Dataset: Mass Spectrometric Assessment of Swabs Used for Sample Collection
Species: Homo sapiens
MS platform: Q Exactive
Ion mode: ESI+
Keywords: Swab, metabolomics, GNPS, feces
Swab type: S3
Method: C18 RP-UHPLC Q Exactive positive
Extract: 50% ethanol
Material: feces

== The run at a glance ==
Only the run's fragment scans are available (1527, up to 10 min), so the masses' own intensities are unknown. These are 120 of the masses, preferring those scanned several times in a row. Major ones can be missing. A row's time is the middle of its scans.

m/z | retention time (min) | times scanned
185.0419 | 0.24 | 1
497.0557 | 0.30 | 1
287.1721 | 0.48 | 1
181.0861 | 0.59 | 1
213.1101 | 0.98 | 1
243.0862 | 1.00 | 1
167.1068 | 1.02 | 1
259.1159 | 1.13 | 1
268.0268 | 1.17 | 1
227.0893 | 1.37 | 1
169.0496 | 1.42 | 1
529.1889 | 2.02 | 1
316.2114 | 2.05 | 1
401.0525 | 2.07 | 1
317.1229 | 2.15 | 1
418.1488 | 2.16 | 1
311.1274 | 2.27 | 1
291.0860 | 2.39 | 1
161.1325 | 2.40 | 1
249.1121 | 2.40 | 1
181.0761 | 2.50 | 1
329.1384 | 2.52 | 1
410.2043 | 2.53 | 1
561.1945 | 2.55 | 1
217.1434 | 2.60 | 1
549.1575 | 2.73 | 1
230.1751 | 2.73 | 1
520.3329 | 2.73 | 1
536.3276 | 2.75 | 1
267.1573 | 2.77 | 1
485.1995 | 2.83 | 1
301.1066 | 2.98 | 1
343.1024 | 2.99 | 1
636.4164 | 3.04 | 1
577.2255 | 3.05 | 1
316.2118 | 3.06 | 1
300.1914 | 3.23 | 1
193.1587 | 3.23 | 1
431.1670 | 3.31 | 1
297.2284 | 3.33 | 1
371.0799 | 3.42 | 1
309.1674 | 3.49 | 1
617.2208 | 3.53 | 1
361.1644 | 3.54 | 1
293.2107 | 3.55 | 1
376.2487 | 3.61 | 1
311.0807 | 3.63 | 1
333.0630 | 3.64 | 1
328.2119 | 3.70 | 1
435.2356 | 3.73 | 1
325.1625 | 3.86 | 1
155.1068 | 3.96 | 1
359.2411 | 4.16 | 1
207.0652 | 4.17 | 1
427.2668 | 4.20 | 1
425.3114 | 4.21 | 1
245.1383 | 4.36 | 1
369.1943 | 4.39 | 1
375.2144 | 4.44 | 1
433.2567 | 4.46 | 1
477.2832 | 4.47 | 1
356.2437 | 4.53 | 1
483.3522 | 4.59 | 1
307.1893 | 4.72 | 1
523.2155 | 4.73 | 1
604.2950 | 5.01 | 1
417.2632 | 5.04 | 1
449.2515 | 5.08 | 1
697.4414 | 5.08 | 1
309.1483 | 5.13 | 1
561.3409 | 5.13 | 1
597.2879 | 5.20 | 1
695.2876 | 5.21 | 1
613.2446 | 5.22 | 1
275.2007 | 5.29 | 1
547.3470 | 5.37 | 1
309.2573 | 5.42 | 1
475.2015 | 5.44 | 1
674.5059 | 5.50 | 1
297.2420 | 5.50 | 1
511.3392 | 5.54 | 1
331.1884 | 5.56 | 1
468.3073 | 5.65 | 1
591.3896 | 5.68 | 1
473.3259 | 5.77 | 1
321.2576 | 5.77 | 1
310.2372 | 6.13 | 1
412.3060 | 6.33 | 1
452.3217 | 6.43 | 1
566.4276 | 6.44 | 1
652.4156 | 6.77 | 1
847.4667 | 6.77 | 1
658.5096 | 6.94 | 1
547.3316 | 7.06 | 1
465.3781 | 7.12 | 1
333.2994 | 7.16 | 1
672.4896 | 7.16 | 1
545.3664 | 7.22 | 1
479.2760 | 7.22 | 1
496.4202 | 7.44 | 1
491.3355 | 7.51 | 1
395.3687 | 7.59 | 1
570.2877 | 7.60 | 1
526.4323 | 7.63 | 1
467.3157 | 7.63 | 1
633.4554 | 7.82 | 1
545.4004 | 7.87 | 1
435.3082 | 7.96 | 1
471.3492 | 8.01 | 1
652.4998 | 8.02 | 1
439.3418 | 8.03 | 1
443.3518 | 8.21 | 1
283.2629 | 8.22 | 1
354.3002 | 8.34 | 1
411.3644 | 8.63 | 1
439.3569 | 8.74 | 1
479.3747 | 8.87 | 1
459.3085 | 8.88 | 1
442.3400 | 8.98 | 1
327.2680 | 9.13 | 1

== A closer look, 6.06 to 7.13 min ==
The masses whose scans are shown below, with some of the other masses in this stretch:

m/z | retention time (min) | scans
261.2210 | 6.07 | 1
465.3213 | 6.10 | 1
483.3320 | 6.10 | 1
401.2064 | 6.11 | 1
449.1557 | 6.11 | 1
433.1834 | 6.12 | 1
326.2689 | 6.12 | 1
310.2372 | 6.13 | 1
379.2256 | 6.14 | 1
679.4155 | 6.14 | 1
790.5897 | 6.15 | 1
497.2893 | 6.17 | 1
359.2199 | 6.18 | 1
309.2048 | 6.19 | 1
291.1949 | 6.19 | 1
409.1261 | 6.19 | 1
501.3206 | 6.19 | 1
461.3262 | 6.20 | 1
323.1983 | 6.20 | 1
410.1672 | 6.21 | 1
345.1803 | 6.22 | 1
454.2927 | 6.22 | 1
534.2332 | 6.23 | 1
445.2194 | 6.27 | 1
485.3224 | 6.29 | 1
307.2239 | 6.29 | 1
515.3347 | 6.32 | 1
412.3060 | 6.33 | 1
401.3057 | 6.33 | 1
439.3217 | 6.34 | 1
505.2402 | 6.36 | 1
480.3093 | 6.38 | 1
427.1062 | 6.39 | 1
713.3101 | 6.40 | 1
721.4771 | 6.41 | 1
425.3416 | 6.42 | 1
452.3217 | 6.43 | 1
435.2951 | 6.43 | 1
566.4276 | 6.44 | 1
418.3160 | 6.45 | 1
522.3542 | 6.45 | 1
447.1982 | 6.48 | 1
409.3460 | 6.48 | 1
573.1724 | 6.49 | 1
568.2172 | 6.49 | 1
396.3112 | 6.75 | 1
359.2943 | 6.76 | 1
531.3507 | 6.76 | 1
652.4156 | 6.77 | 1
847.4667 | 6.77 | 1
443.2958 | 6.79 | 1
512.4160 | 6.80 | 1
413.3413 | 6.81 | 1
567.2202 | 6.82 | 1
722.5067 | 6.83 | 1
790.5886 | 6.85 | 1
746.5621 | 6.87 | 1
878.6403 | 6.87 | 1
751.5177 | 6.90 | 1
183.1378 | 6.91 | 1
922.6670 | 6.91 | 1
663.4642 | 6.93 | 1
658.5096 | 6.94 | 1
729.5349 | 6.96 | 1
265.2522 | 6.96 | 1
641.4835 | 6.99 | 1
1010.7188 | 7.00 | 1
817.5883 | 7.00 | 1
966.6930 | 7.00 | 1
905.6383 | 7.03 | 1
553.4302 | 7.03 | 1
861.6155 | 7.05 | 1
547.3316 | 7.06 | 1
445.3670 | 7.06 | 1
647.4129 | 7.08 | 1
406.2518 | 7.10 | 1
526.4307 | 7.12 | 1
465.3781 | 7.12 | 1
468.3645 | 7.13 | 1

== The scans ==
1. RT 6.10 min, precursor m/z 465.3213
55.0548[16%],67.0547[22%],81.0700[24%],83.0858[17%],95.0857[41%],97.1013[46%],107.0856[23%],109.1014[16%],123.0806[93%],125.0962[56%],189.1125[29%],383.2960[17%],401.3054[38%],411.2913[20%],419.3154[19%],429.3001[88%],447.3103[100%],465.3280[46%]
Composition C27H45O6+; not identified further.
Peak assignments: 55.0548 C4H7+; 67.0547 C5H7+; 81.0700 C6H9+; 83.0858 C6H11+; 95.0857 C7H11+; 97.1013 C7H13+; 107.0856 C8H11+; 109.1014 C8H13+; 123.0806 C8H11O+; 125.0962 C8H13O+; 189.1125 C9H17O4+; 383.2960 C26H39O2+; 401.3054 C26H41O3+ (CH2O2 + H2O lost); 411.2913 C27H39O3+ (3 H2O lost); 419.3154 C26H43O4+ (CH2O2 lost); 429.3001 C27H41O4+ (2 H2O lost); 447.3103 C27H43O5+ (H2O lost)

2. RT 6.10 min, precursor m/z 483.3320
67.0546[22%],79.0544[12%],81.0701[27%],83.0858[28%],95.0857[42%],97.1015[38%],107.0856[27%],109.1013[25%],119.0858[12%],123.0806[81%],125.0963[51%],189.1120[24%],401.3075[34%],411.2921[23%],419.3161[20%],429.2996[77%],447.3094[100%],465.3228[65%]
Composition C27H47O7+; not identified further. A better scan would help confirm this.
Peak assignments: 67.0546 C5H7+; 79.0544 C6H7+; 81.0701 C6H9+; 83.0858 C6H11+; 95.0857 C7H11+; 97.1015 C7H13+; 107.0856 C8H11+; 109.1013 C8H13+; 119.0858 C9H11+; 123.0806 C8H11O+; 125.0963 C8H13O+; 189.1120 C9H17O4+; 419.3161 C26H43O4+ (CH2O2 + H2O lost); 429.2996 C27H41O4+ (3 H2O lost); 447.3094 C27H43O5+ (2 H2O lost); 465.3228 C27H45O6+ (H2O lost)

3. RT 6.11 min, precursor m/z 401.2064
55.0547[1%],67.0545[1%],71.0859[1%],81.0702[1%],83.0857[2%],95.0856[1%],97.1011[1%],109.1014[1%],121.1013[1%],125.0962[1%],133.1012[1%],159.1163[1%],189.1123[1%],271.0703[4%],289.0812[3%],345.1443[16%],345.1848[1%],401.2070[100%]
Candidate ion formulas, none certain: C18H35NaO6P+ 0.26. Precursor loses C4H8 to 345.1443. Small ions: 121.1013 C9H13+, 97.1011 C7H13+, 95.0856 C7H11+, 83.0857 C6H11+.

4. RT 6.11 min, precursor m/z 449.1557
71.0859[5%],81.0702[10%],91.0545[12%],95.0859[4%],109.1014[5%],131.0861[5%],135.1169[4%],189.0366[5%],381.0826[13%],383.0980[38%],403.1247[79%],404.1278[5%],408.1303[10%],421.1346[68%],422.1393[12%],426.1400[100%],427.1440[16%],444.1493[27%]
Small ions: 109.1014 C8H13+, 91.0545 C7H7+, 81.0702 C6H9+, 71.0859 C5H11+.

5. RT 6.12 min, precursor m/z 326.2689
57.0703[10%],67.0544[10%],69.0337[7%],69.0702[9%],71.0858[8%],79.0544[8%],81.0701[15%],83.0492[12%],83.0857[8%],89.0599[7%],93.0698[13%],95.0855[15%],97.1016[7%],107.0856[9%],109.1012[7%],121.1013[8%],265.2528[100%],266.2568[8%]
Composition C19H36NO3+; not identified further.
Peak assignments: 57.0703 C4H9+; 67.0544 C5H7+; 69.0337 C4H5O+; 69.0702 C5H9+; 71.0858 C5H11+; 79.0544 C6H7+; 81.0701 C6H9+; 83.0492 C5H7O+; 83.0857 C6H11+; 93.0698 C7H9+; 95.0855 C7H11+; 97.1016 C7H13+; 107.0856 C8H11+; 109.1012 C8H13+; 121.1013 C9H13+; 265.2528 C18H33O+ (CH3NO2 lost)

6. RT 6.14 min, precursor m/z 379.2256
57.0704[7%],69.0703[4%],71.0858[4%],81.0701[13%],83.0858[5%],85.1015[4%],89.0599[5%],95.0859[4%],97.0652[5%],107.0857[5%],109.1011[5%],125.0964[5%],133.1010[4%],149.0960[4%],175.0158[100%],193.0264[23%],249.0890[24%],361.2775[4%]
Small ions: 109.1011 C8H13+, 89.0599 C4H9O2+, 81.0701 C6H9+, 57.0704 C4H9+.

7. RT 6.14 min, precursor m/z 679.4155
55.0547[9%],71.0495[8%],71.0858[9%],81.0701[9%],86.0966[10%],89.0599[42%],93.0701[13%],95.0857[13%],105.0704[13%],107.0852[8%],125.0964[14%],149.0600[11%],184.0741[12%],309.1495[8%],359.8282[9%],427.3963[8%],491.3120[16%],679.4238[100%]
Small ions: 125.0964 C8H13O+, 107.0852 C8H11+, 105.0704 C8H9+, 95.0857 C7H11+, 93.0701 C7H9+, 89.0599 C4H9O2+, 86.0966 C5H12N+, 81.0701 C6H9+, 71.0858 C5H11+, 71.0495 C4H7O+, 55.0547 C4H7+. Commonly read as 89.0599 (polyethylene glycol unit), though other structures fit.

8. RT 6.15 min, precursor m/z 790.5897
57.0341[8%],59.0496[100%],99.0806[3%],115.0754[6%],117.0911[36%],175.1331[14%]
[M+NH4]+ of C39H80O14, probably CC(O)COC(C)COC(C)COC(C)COC(C)COC(C)COC(C)COC(C)COC(C)COC(C)COC(C)COC(C)COC(C)CO.
Peak assignments: 57.0341 C3H5O+; 59.0496 C3H7O+; 115.0754 C6H11O2+; 117.0911 C6H13O2+; 175.1331 C9H19O3+
Structure candidates for C39H80O14 [M+NH4]+, most likely first: CC(O)COC(C)COC(C)COC(C)COC(C)COC(C)COC(C)COC(C)COC(C)COC(C)COC(C)COC(C)COC(C)CO: 77%; not listed: 23%

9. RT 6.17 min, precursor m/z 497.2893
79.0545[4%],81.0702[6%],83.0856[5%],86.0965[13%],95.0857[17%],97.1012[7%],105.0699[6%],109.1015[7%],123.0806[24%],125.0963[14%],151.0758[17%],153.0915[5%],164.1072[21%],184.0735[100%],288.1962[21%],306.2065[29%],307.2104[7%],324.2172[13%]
Small ions: 164.1072 C10H14NO+, 153.0915 C9H13O2+, 151.0758 C9H11O2+, 125.0963 C8H13O+, 123.0806 C8H11O+, 109.1015 C8H13+, 105.0699 C8H9+, 97.1012 C7H13+, 95.0857 C7H11+, 86.0965 C5H12N+, 81.0702 C6H9+.

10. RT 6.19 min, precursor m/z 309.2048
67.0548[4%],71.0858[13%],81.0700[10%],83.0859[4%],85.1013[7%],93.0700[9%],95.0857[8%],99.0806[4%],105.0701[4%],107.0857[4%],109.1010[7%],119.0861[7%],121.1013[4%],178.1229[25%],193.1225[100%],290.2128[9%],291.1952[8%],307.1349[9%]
A weak lead: FA 18:4;O2, C18H28O4, [M+H]+.
Peak assignments: 71.0858 C5H11+; 81.0700 C6H9+; 83.0859 C6H11+; 85.1013 C6H13+; 93.0700 C7H9+; 95.0857 C7H11+; 99.0806 C6H11O+; 109.1010 C8H13+; 119.0861 C9H11+; 193.1225 C12H17O2+; 291.1952 C18H27O3+ (H2O lost)

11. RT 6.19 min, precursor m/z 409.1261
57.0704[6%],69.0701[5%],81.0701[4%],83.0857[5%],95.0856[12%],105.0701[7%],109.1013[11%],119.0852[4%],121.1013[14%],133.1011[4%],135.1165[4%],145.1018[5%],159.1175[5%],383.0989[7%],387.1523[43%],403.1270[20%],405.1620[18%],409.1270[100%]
Ion formula probably C21H22NaO7+. A better scan would help confirm this.

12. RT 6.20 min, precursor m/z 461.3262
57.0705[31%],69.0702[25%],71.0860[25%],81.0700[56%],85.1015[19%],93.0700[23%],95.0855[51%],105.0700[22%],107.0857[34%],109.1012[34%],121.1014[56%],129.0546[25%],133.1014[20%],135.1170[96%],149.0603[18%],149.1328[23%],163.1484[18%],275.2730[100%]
Ion formula probably C28H45O5+. The call may need more than this one scan.
Peak assignments: 57.0705 C4H9+; 69.0702 C5H9+; 71.0860 C5H11+; 81.0700 C6H9+; 85.1015 C6H13+; 93.0700 C7H9+; 95.0855 C7H11+; 105.0700 C8H9+; 107.0857 C8H11+; 109.1012 C8H13+; 121.1014 C9H13+; 129.0546 C6H9O3+; 133.1014 C10H13+; 135.1170 C10H15+; 149.0603 C9H9O2+; 149.1328 C11H17+; 163.1484 C12H19+; 275.2730 C20H35+

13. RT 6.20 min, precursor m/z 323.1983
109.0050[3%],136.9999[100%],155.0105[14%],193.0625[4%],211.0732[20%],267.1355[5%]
[M+H]+ of C15H31O5P, probably butyl 3-dibutoxyphosphorylpropanoate, CCCCOC(=O)CCP(=O)(OCCCC)OCCCC.
Peak assignments: 136.9999 C3H6O4P+; 155.0105 C3H8O5P+; 211.0732 C7H16O5P+; 267.1355 C11H24O5P+ (C4H8 lost)
Structure candidates for C15H31O5P [M+H]+, most likely first: butyl 3-dibutoxyphosphorylpropanoate, CCCCOC(=O)CCP(=O)(OCCCC)OCCCC: 73%; not listed: 27%

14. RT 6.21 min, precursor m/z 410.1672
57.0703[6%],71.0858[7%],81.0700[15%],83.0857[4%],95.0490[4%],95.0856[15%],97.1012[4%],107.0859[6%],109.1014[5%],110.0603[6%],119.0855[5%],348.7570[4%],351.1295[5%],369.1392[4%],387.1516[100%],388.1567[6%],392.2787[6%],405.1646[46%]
Small ions: 119.0855 C9H11+, 110.0603 C6H8NO+, 109.1014 C8H13+, 107.0859 C8H11+, 95.0856 C7H11+, 81.0700 C6H9+, 71.0858 C5H11+, 57.0703 C4H9+.

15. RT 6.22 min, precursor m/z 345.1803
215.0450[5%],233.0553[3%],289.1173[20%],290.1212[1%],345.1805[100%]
Appears at about the same time as scan 13, and the two masses fit one molecule, C15H31O5P, as [M+H]+ there and [M+Na]+ here. The ion is then C15H31NaO5P+.
Peak assignments: 215.0450 C7H13NaO4P+; 233.0553 C7H15NaO5P+; 289.1173 C11H23NaO5P+ (C4H8 lost); 345.1805 C15H31NaO5P+ precursor
Structure candidates for C15H31O5P [M+Na]+, most likely first: butyl 3-dibutoxyphosphorylpropanoate, CCCCOC(=O)CCP(=O)(OCCCC)OCCCC: 46%; butyl 2-dibutoxyphosphorylpropanoate, CCCCOC(=O)C(C)P(=O)(OCCCC)OCCCC: 7%; not listed: 47%

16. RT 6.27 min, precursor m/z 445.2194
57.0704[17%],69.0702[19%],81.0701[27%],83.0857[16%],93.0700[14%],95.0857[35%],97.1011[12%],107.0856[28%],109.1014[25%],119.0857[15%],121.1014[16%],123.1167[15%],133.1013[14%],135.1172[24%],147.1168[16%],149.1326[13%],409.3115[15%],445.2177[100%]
Small ions: 149.1326 C11H17+, 147.1168 C11H15+, 135.1172 C10H15+, 133.1013 C10H13+, 123.1167 C9H15+, 121.1014 C9H13+, 119.0857 C9H11+, 109.1014 C8H13+, 107.0856 C8H11+, 97.1011 C7H13+, 95.0857 C7H11+, 93.0700 C7H9+, 83.0857 C6H11+, 81.0701 C6H9+, 69.0702 C5H9+, 57.0704 C4H9+.

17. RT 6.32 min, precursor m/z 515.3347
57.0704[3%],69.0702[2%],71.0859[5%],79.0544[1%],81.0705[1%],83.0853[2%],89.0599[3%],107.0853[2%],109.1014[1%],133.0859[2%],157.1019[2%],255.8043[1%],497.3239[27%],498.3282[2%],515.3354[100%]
Likely formula C29H48O6 ([M+Na]+, ion C29H48NaO6+).
Peak assignments: 57.0704 C4H9+; 69.0702 C5H9+; 71.0859 C5H11+; 79.0544 C6H7+; 83.0853 C6H11+; 107.0853 C8H11+; 109.1014 C8H13+; 157.1019 C12H13+; 497.3239 C29H46NaO5+ (H2O lost); 515.3354 C29H48NaO6+ precursor

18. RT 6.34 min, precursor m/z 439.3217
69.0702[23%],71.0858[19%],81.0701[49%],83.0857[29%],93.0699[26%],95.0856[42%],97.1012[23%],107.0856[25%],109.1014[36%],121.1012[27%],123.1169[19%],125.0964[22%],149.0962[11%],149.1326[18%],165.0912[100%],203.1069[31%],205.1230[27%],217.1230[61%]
Ion formula probably C29H43O3+.
Peak assignments: 69.0702 C5H9+; 71.0858 C5H11+; 81.0701 C6H9+; 83.0857 C6H11+; 93.0699 C7H9+; 95.0856 C7H11+; 97.1012 C7H13+; 107.0856 C8H11+; 109.1014 C8H13+; 121.1012 C9H13+; 123.1169 C9H15+; 125.0964 C8H13O+; 149.0962 C10H13O+; 149.1326 C11H17+; 165.0912 C10H13O2+; 203.1069 C13H15O2+; 205.1230 C13H17O2+; 217.1230 C14H17O2+

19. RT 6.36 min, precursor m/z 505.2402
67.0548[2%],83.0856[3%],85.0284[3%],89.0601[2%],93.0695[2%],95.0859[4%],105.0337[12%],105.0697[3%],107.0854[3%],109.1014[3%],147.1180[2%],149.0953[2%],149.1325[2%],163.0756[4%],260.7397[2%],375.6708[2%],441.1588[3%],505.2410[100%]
Ion formula probably C25H38NaO9+.
Peak assignments: 67.0548 C5H7+; 83.0856 C6H11+; 85.0284 C4H5O2+; 89.0601 C4H9O2+; 93.0695 C7H9+; 95.0859 C7H11+; 105.0337 C7H5O+; 105.0697 C8H9+; 107.0854 C8H11+; 109.1014 C8H13+; 149.0953 C10H13O+; 149.1325 C11H17+; 163.0756 C10H11O2+; 505.2410 C25H38NaO9+ precursor

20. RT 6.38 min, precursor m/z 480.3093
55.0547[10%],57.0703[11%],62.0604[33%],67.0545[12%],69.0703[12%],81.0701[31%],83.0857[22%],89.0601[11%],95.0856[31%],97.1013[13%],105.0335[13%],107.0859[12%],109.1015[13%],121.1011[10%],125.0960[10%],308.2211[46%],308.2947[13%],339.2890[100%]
Fragments are those of a lysophosphatidylethanolamine. Mass fits LPE 18:1, C23H46NO7P, as [M+H]+.
Peak assignments: 55.0547 C4H7+; 57.0703 C4H9+; 62.0604 C2H8NO+; 67.0545 C5H7+; 69.0703 C5H9+; 81.0701 C6H9+; 83.0857 C6H11+; 89.0601 C4H9O2+; 95.0856 C7H11+; 97.1013 C7H13+; 105.0335 C7H5O+; 107.0859 C8H11+; 109.1015 C8H13+; 121.1011 C9H13+; 125.0960 C8H13O+; 308.2947 C20H38NO+; 339.2890 C21H39O3+

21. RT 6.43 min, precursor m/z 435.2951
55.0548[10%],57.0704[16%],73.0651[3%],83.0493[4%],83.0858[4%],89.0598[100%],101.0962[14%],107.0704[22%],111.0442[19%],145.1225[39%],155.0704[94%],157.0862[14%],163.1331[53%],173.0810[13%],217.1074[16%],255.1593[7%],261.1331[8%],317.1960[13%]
Putatively Bis[2-(2-butoxyethoxy)ethyl] hexandioate (C22H42O8, [M+H]+): CCCCOCCOCCOC(=O)CCCCC(=O)OCCOCCOCCCC.
Peak assignments: 55.0548 C4H7+; 57.0704 C4H9+; 73.0651 C4H9O+; 83.0493 C5H7O+; 83.0858 C6H11+; 89.0598 C4H9O2+; 101.0962 C6H13O+; 107.0704 C4H11O3+; 111.0442 C6H7O2+; 145.1225 C8H17O2+; 155.0704 C8H11O3+; 157.0862 C8H13O3+; 163.1331 C8H19O3+; 173.0810 C8H13O4+; 217.1074 C10H17O5+; 261.1331 C12H21O6+; 317.1960 C16H29O6+

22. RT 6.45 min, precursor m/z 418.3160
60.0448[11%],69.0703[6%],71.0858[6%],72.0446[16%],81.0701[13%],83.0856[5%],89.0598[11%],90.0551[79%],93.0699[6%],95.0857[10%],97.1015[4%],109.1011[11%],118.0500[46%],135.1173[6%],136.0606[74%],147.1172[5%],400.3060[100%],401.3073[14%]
Likely formula C22H43NO6 ([M+H]+, ion C22H44NO6+).
Peak assignments: 60.0448 C2H6NO+; 69.0703 C5H9+; 71.0858 C5H11+; 72.0446 C3H6NO+; 81.0701 C6H9+; 83.0856 C6H11+; 90.0551 C3H8NO2+; 93.0699 C7H9+; 95.0857 C7H11+; 97.1015 C7H13+; 109.1011 C8H13+; 118.0500 C4H8NO3+; 135.1173 C10H15+; 136.0606 C4H10NO4+; 147.1172 C11H15+; 400.3060 C22H42NO5+ (H2O lost)

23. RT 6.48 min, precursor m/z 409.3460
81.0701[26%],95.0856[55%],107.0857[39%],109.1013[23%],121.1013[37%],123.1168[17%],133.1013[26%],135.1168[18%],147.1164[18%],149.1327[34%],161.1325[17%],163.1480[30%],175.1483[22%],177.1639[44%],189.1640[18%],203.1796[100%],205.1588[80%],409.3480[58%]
Composition C29H45O+; not identified further.
Peak assignments: 81.0701 C6H9+; 95.0856 C7H11+; 107.0857 C8H11+; 109.1013 C8H13+; 121.1013 C9H13+; 123.1168 C9H15+; 133.1013 C10H13+; 135.1168 C10H15+; 147.1164 C11H15+; 149.1327 C11H17+; 161.1325 C12H17+; 163.1480 C12H19+; 175.1483 C13H19+; 177.1639 C13H21+; 189.1640 C14H21+; 203.1796 C15H23+; 205.1588 C14H21O+; 409.3480 C29H45O+ precursor
Structure candidates for C29H44O [M+H]+, most likely first: 24-Norursa-3,12-dien-11-one, CC1=CCCC2(C)C1CCC1(C)C2C(=O)C=C2C3C(C)C(C)CCC3(C)CCC21C: 17%; CC1(C)CCC2=C(C1)C1=CCC3C4(C)CCC(=O)C(C)(C)C4CCC3(C)C1(C)CC2 (in silico): 3%; not listed: 80%

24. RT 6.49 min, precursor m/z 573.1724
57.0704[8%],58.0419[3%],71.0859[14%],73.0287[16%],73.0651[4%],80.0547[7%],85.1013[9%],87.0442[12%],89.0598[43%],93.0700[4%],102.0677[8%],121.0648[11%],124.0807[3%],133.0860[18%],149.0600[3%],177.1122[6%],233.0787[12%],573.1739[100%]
Likely formula C30H30O10 ([M+Na]+, ion C30H30NaO10+). Another ion of the same compound would help confirm this.
Peak assignments: 57.0704 C4H9+; 71.0859 C5H11+; 73.0287 C3H5O2+; 73.0651 C4H9O+; 85.1013 C6H13+; 87.0442 C4H7O2+; 89.0598 C4H9O2+; 93.0700 C7H9+; 121.0648 C8H9O+; 133.0860 C6H13O3+; 149.0600 C9H9O2+; 177.1122 C8H17O4+; 233.0787 C11H14NaO4+; 573.1739 C30H30NaO10+ precursor

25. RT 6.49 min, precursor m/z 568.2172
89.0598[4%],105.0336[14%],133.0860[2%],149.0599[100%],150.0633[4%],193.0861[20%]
Elutes with scan 24, and together they fit one molecule, C30H30O10, as [M+Na]+ there and [M+NH4]+ here. That would make the ion C30H34NO10+.
Peak assignments: 105.0336 C7H5O+; 149.0599 C9H9O2+; 193.0861 C11H13O3+
Structure candidates for C30H30O10 [M+NH4]+, most likely first: O=C(OCCOCCOC(=O)c1ccccc1C(=O)OCCOCCOC(=O)c1ccccc1)c1ccccc1 (in silico): 19%; not listed: 81%

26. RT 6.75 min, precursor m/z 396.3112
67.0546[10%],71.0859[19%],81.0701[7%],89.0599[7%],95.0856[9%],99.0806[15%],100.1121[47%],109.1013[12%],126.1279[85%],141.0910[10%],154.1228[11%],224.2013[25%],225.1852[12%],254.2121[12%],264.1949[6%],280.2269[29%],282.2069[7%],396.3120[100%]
Composition C23H42NO4+; not identified further.
Peak assignments: 67.0546 C5H7+; 71.0859 C5H11+; 81.0701 C6H9+; 95.0856 C7H11+; 99.0806 C6H11O+; 100.1121 C6H14N+; 109.1013 C8H13+; 126.1279 C8H16N+; 141.0910 C8H13O2+; 154.1228 C9H16NO+; 224.2013 C14H26NO+; 225.1852 C14H25O2+; 254.2121 C15H28NO2+; 264.1949 C16H26NO2+; 280.2269 C17H30NO2+; 282.2069 C16H28NO3+; 396.3120 C23H42NO4+ precursor

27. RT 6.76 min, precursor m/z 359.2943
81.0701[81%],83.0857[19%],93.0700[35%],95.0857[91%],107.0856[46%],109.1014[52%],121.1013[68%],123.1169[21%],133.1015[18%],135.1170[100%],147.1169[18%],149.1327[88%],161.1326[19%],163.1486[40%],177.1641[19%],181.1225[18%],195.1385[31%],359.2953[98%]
[M+H-H2O]+ of Lithocholic acid (C24H40O3); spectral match. CC(CCC(=O)O)C1CCC2C3CCC4CC(O)CCC4(C)C3CCC12C.
Peak assignments: 81.0701 C6H9+; 83.0857 C6H11+; 93.0700 C7H9+; 95.0857 C7H11+; 107.0856 C8H11+; 109.1014 C8H13+; 121.1013 C9H13+; 123.1169 C9H15+; 133.1015 C10H13+; 135.1170 C10H15+; 147.1169 C11H15+; 149.1327 C11H17+; 161.1326 C12H17+; 163.1486 C12H19+; 177.1641 C13H21+; 181.1225 C11H17O2+; 195.1385 C12H19O2+; 359.2953 C24H39O2+ precursor

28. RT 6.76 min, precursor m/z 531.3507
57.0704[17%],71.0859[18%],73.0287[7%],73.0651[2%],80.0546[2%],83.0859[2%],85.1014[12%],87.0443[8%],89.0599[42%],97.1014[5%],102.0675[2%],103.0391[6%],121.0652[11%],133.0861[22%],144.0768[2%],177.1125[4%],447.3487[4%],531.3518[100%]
Ion formula probably C28H51O9+. Another ion of the same compound would help confirm this.
Peak assignments: 57.0704 C4H9+; 71.0859 C5H11+; 73.0287 C3H5O2+; 73.0651 C4H9O+; 83.0859 C6H11+; 85.1014 C6H13+; 87.0443 C4H7O2+; 89.0599 C4H9O2+; 97.1014 C7H13+; 103.0391 C4H7O3+; 121.0652 C8H9O+; 133.0861 C6H13O3+; 177.1125 C8H17O4+; 531.3518 C28H51O9+ precursor

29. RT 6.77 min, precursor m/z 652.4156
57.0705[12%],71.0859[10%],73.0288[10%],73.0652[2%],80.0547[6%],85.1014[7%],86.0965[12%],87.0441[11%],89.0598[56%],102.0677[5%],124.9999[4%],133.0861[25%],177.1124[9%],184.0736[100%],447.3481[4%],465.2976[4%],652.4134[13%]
Candidate ion formulas, none certain: C32H63NO10P+ 0.16. Small ions: 133.0861 C6H13O3+, 89.0598 C4H9O2+, 87.0441 C4H7O2+, 86.0965 C5H12N+, 85.1014 C6H13+, 73.0288 C3H5O2+, 71.0859 C5H11+, 57.0705 C4H9+. Commonly read as 133.0861 (polyethylene glycol unit), 89.0598 (polyethylene glycol unit), though other structures fit.

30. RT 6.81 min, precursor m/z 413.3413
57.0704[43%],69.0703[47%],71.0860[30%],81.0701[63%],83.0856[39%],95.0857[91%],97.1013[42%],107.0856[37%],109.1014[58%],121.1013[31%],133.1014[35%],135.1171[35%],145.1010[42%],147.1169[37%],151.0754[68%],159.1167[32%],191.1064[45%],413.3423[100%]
The ion is best explained as C28H45O2+.
Peak assignments: 57.0704 C4H9+; 69.0703 C5H9+; 71.0860 C5H11+; 81.0701 C6H9+; 83.0856 C6H11+; 95.0857 C7H11+; 97.1013 C7H13+; 107.0856 C8H11+; 109.1014 C8H13+; 121.1013 C9H13+; 133.1014 C10H13+; 135.1171 C10H15+; 145.1010 C11H13+; 147.1169 C11H15+; 151.0754 C9H11O2+; 159.1167 C12H15+; 191.1064 C12H15O2+; 413.3423 C28H45O2+ precursor

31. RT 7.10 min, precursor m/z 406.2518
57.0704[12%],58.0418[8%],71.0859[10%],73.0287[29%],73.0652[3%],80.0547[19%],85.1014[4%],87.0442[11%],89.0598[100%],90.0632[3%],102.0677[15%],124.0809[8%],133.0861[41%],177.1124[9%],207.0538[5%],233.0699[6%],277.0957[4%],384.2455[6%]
Small ions: 133.0861 C6H13O3+, 89.0598 C4H9O2+, 87.0442 C4H7O2+, 73.0287 C3H5O2+, 71.0859 C5H11+, 57.0704 C4H9+. Commonly read as 133.0861 (polyethylene glycol unit), 89.0598 (polyethylene glycol unit), though other structures fit.

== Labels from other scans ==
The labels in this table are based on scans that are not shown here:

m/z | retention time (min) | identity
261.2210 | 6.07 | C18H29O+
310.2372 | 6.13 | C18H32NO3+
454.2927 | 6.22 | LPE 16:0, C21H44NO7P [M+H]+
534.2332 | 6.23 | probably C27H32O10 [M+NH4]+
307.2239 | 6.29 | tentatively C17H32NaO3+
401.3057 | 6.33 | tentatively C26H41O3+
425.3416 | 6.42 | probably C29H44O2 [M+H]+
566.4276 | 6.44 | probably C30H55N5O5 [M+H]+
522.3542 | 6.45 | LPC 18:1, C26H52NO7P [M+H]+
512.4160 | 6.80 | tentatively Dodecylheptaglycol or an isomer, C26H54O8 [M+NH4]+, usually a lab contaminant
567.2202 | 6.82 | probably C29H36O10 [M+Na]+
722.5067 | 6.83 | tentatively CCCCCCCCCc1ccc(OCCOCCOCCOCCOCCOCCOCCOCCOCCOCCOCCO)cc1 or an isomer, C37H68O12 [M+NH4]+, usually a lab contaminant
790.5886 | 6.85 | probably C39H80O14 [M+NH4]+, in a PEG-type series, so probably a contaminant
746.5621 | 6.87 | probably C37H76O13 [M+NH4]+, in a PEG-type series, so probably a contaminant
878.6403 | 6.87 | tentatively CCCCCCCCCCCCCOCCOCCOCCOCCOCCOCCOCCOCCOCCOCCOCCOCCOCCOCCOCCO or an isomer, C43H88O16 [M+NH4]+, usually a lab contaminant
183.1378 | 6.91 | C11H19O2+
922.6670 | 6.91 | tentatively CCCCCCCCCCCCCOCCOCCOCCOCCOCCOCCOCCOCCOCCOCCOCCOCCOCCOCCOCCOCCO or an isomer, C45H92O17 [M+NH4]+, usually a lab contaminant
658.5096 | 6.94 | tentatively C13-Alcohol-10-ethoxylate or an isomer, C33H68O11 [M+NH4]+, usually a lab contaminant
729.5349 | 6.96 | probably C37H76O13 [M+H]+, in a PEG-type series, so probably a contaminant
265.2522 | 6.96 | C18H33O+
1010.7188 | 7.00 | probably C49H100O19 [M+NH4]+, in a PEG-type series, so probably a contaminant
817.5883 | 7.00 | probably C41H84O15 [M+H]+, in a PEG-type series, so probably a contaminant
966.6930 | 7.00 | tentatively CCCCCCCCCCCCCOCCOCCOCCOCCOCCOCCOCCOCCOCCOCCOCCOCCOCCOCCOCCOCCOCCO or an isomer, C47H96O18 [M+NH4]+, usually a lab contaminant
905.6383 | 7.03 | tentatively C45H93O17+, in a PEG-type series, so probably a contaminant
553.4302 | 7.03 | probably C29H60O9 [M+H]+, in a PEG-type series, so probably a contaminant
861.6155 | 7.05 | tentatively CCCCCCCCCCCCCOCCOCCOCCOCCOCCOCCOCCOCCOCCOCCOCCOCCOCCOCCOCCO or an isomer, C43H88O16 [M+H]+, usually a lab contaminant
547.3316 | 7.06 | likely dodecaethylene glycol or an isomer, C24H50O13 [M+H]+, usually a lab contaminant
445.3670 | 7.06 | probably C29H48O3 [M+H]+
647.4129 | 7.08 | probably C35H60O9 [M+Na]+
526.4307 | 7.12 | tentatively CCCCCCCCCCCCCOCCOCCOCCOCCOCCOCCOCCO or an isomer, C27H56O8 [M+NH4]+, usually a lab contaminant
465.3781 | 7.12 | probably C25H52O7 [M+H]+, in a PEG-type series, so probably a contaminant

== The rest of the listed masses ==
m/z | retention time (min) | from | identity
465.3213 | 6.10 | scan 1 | C27H45O6+
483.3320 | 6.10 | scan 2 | probably C27H47O7+
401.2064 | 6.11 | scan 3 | unassigned
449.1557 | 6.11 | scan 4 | unassigned
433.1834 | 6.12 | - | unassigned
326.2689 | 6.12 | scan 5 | C19H36NO3+
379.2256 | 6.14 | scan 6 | unassigned
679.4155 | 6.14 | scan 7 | unassigned
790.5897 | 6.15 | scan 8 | likely CC(O)COC(C)COC(C)COC(C)COC(C)COC(C)COC(C)COC(C)COC(C)COC(C)COC(C)COC(C)COC(C)CO, C39H80O14 [M+NH4]+, usually a lab contaminant
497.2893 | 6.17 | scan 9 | unassigned
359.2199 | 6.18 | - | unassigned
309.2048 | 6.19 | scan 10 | tentatively FA 18:4;O2, C18H28O4 [M+H]+
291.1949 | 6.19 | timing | probably [M+H-H2O]+ of the molecule that gives 309.2048 (tentatively FA 18:4;O2)
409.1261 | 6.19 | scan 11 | tentatively C21H22NaO7+
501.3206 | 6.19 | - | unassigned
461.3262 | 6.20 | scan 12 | tentatively C28H45O5+
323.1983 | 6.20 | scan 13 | likely butyl 3-dibutoxyphosphorylpropanoate, C15H31O5P [M+H]+, usually a lab contaminant
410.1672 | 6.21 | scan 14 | unassigned
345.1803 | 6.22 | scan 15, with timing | probably [M+Na]+ of the molecule that gives 323.1983 (likely butyl 3-dibutoxyphosphorylpropanoate), usually a lab contaminant
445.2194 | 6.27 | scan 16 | unassigned
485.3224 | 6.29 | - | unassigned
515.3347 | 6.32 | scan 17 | probably C29H48O6 [M+Na]+
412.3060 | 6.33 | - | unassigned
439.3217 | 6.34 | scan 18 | tentatively C29H43O3+
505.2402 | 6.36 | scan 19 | tentatively C25H38NaO9+
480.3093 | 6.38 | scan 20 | LPE 18:1, C23H46NO7P [M+H]+
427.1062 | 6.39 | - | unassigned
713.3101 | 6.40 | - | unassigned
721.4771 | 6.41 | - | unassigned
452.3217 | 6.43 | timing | probably [M+NH4]+ of the molecule that gives 435.2951 (putatively Bis[2-(2-butoxyethoxy)ethyl] hexandioate), usually a lab contaminant
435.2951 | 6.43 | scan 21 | putatively Bis[2-(2-butoxyethoxy)ethyl] hexandioate, C22H42O8 [M+H]+, usually a lab contaminant
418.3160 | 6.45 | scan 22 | probably C22H43NO6 [M+H]+
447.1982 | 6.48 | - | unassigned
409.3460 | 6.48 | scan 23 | C29H45O+
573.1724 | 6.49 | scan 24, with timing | probably [M+Na]+ of the molecule that gives 568.2172 (C30H30O10)
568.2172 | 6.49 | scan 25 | probably C30H30O10 [M+NH4]+
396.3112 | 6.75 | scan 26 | C23H42NO4+
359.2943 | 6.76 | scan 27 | putatively Lithocholic acid, C24H40O3 [M+H-H2O]+
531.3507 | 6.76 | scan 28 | tentatively C28H51O9+
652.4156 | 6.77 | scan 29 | unassigned
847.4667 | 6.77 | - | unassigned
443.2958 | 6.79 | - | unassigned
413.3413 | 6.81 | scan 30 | C28H45O2+
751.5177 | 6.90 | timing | probably [M+Na]+ of the molecule that gives 729.5349 (C37H76O13), in a PEG-type series, so probably a contaminant
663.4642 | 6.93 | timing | probably [M+Na]+ of the molecule that gives 658.5096 (tentatively C13-Alcohol-10-ethoxylate or an isomer), usually a lab contaminant
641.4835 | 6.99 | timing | probably [M+H]+ of the molecule that gives 658.5096 (tentatively C13-Alcohol-10-ethoxylate or an isomer), usually a lab contaminant
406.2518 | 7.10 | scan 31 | unassigned
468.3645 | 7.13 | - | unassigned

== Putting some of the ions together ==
- At 6.19 min, 2 masses probably come from one molecule, tentatively FA 18:4;O2 (C18H28O4): 309.2048 [M+H]+ and 291.1949 [M+H-H2O]+.
- At 6.20 min, 2 masses probably come from one molecule, likely butyl 3-dibutoxyphosphorylpropanoate (C15H31O5P), usually a lab contaminant: 323.1983 [M+H]+ and 345.1803 [M+Na]+.
- At 6.43 min, 2 masses probably come from one molecule, putatively Bis[2-(2-butoxyethoxy)ethyl] hexandioate (C22H42O8), usually a lab contaminant: 435.2951 [M+H]+ and 452.3217 [M+NH4]+.
- At 6.49 min, 2 masses probably come from one molecule, C30H30O10: 568.2172 [M+NH4]+ and 573.1724 [M+Na]+.
- At 6.94 min, 3 masses probably come from one molecule, tentatively C13-Alcohol-10-ethoxylate or an isomer (C33H68O11), usually a lab contaminant: 658.5096 [M+NH4]+, 641.4835 [M+H]+ and 663.4642 [M+Na]+.
- At 6.96 min, 2 masses probably come from one molecule, C37H76O13, in a PEG-type series, so probably a contaminant: 729.5349 [M+H]+ and 751.5177 [M+Na]+.